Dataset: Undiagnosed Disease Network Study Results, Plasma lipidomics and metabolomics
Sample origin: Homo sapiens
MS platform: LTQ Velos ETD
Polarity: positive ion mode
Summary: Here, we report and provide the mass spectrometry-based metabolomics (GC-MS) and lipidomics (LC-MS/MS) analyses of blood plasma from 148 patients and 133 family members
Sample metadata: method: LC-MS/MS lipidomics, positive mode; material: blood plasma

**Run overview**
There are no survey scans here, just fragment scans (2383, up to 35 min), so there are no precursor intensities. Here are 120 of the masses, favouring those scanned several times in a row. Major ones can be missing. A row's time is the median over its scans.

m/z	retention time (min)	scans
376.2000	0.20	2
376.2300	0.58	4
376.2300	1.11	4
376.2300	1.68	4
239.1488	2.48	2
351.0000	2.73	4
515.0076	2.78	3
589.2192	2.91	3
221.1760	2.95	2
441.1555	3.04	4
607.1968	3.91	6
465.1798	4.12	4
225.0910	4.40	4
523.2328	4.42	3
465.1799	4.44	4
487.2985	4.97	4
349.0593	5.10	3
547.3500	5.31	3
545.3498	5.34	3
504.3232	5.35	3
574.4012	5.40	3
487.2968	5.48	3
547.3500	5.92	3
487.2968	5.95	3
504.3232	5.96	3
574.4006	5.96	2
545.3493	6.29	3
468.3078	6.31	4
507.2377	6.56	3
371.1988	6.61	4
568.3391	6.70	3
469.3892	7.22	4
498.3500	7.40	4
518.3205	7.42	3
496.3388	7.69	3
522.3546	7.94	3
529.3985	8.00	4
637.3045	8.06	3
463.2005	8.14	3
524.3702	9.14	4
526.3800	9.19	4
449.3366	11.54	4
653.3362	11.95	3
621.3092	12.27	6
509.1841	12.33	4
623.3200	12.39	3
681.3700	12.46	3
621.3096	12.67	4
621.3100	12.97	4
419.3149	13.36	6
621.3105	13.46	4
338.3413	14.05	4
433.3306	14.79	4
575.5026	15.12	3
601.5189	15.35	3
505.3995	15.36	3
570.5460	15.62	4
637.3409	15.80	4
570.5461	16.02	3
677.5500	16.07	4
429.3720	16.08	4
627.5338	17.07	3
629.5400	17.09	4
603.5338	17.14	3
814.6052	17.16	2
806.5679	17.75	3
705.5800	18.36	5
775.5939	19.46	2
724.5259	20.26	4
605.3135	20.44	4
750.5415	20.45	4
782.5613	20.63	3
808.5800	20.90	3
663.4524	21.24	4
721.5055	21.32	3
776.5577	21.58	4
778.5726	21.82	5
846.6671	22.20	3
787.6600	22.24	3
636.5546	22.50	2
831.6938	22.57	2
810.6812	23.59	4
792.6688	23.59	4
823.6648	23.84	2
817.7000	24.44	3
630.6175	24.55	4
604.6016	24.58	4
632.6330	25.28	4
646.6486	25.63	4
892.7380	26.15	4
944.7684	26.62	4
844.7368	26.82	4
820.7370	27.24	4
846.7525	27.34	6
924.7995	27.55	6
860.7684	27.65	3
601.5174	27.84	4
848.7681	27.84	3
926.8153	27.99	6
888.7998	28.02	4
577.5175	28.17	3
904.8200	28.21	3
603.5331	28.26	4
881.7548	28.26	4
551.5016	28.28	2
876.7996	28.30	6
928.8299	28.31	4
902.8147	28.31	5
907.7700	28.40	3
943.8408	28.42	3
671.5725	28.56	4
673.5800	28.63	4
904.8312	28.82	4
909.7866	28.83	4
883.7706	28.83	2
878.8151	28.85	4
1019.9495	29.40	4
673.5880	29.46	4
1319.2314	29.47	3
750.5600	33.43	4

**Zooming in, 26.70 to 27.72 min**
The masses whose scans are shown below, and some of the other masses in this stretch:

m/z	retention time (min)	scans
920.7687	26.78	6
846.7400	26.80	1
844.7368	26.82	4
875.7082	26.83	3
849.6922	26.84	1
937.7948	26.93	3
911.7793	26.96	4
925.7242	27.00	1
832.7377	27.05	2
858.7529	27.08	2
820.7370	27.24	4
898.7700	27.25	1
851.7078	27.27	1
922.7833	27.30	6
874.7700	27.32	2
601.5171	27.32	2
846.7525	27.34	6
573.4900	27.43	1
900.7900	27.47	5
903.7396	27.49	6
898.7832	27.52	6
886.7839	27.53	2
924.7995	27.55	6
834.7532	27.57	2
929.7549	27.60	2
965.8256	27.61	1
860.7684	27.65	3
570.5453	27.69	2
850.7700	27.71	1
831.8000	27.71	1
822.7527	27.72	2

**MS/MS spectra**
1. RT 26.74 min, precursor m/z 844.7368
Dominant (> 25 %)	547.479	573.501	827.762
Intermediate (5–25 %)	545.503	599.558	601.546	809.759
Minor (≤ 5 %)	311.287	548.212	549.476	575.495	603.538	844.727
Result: Ion formula C53H98NO6+; adduct and structure open.

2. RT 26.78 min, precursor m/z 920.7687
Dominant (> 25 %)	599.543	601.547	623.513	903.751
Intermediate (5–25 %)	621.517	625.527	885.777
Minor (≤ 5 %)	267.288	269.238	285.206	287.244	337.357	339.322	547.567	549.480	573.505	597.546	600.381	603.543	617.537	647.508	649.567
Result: Ion formula C59H102NO6+; adduct and structure open. This scan alone may not settle the call.

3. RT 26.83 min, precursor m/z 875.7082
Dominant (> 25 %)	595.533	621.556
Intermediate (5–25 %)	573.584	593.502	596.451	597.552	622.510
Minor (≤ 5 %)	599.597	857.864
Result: Ion formula C55H96NaO6+; adduct and structure open. This scan alone may not settle the call.

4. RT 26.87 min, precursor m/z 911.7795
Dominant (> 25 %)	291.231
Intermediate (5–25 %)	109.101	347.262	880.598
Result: Ion formula probably C57H103N2O6+. Another ion of the same compound would help confirm this. Confidence 0.55.

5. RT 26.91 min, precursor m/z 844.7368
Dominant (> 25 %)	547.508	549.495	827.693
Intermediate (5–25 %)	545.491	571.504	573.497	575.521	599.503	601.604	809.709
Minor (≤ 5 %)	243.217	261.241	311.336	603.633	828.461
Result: Ion formula C53H98NO6+; adduct and structure open. This scan alone may not settle the call.

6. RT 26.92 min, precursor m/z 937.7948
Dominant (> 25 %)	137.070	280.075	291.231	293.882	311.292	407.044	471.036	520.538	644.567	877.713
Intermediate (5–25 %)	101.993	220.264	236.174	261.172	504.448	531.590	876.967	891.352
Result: Ion formula probably C59H105N2O6+. Another ion of the same compound would help confirm this.

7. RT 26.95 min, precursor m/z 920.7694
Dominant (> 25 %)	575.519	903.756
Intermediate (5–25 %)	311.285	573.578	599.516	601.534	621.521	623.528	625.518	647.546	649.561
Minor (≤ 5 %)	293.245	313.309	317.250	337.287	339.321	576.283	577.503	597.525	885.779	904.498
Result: Ion formula probably C59H102NO6+.

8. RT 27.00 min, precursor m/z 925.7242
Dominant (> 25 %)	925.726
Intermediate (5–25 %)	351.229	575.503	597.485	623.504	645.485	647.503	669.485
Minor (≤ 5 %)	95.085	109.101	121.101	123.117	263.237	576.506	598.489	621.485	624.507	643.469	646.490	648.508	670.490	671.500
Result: Assigned ions: 669.485 C43H66NaO4+, 351.229 C22H32NaO2+. Ion C59H98NaO6+, likely [M+Na]+ of C59H98O6; structure open. Confidence 0.97. Likely class: Glycerolipids.

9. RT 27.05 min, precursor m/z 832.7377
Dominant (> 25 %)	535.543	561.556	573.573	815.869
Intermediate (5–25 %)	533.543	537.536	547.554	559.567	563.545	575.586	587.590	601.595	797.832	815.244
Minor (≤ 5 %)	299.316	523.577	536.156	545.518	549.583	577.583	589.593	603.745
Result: Ion formula probably C52H98NO6+.

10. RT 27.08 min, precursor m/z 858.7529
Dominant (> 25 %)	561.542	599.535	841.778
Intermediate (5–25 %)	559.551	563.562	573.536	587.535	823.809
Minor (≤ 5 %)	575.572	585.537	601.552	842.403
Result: Ion formula probably C54H100NO6+. Some main peaks are unassigned, so the spectrum may be mixed.

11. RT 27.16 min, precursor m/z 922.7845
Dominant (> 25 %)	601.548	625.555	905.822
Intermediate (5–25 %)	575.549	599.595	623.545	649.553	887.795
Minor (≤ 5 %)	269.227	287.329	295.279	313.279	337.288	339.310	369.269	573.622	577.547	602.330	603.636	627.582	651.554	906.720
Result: Ion formula C59H104NO6+; adduct and structure open. This scan alone may not settle the call.

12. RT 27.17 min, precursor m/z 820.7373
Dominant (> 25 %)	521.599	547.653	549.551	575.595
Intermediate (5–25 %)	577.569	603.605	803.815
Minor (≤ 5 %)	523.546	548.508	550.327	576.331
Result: Ion formula C51H98NO6+; adduct and structure open. This scan alone may not settle the call.

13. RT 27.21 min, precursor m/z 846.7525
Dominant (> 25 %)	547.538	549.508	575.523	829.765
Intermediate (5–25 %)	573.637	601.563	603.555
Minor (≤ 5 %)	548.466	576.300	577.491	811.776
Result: Assigned product ions: 603.555 C36H75O6+, 575.523 C34H71O6+. Ion formula probably C53H100NO6+.

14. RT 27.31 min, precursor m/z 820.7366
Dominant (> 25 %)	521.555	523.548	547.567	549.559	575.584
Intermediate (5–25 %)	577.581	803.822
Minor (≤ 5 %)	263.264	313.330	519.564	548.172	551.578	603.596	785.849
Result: Ion formula C51H98NO6+; adduct and structure open. This scan alone may not settle the call.

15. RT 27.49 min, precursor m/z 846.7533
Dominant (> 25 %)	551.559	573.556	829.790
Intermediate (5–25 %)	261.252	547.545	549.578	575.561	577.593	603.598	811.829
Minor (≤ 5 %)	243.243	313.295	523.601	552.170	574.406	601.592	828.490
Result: Ion formula probably C53H100NO6+. This scan alone may not settle the call.

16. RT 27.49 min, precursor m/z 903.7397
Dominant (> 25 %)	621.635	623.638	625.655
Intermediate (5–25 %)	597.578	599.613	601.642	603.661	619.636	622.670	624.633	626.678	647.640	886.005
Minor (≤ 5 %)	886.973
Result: Ion formula C57H100NaO6+; adduct and structure open. This scan alone may not settle the call.

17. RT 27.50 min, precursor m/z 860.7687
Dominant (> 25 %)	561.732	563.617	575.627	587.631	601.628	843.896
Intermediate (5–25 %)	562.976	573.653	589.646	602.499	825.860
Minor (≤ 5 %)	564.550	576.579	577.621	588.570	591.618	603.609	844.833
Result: Ion formula probably C54H102NO6+.

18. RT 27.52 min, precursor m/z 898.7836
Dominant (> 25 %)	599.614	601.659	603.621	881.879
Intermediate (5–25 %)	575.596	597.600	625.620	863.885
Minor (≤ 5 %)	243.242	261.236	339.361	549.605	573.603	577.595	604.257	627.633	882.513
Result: Ion formula probably C57H104NO6+.

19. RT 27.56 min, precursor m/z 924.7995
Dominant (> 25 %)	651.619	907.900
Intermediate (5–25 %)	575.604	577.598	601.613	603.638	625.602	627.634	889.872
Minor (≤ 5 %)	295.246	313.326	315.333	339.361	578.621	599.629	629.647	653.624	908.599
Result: Ion formula probably C59H106NO6+. This scan alone may not settle the call.

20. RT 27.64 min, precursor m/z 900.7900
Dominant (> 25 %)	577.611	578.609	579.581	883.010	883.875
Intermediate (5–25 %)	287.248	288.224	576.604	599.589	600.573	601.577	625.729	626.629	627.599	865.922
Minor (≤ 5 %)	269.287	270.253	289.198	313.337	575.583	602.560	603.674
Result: Ion formula probably C57H104NO6+. The selected precursor is its M+2 isotope peak.

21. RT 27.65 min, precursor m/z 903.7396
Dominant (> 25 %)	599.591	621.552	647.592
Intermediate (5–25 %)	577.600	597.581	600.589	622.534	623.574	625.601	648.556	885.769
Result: Ion formula C57H100NaO6+; adduct and structure open. This scan alone may not settle the call.

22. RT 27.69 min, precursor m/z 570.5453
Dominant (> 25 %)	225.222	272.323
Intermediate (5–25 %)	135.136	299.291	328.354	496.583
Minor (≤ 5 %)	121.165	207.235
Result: Ion formula probably C35H72NO4+.

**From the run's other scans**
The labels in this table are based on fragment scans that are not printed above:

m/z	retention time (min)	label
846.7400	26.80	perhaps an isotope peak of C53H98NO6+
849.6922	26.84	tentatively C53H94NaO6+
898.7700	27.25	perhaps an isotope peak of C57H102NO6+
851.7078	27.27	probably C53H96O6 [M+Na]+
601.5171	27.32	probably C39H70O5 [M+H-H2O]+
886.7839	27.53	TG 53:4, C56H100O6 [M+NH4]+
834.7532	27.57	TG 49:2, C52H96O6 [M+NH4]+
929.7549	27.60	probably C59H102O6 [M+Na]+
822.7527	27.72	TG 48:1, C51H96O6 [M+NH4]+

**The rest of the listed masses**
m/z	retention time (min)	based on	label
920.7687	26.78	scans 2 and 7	probably C59H102NO6+
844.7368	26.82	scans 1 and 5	probably C53H98NO6+
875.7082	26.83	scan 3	probably C55H96NaO6+
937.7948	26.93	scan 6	tentatively C59H105N2O6+
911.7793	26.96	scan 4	tentatively C57H103N2O6+
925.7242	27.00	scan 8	probably C59H98O6 [M+Na]+
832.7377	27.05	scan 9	tentatively C52H98NO6+
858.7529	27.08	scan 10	tentatively C54H100NO6+ (the spectrum may be mixed)
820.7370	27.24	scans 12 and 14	probably C51H98NO6+
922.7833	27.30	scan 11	probably C59H104NO6+
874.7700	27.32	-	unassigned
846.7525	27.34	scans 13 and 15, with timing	probably [M+NH4]+ of the molecule that gives 851.7078 (C53H96O6)
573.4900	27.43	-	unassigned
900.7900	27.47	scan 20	perhaps an isotope peak of C57H104NO6+
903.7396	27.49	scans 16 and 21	probably C57H100NaO6+
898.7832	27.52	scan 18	tentatively C57H104NO6+
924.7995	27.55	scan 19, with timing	probably [M+NH4]+ of the molecule that gives 929.7549 (C59H102O6)
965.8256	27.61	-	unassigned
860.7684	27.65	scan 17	tentatively C54H102NO6+
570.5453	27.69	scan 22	tentatively C35H72NO4+
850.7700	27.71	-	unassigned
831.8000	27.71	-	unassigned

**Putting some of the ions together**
- At 27.27 min, 2 masses probably come from one molecule, C53H96O6: 851.7078 [M+Na]+ and 846.7525 [M+NH4]+.
- At 27.60 min, 2 masses probably come from one molecule, C59H102O6: 929.7549 [M+Na]+ and 924.7995 [M+NH4]+.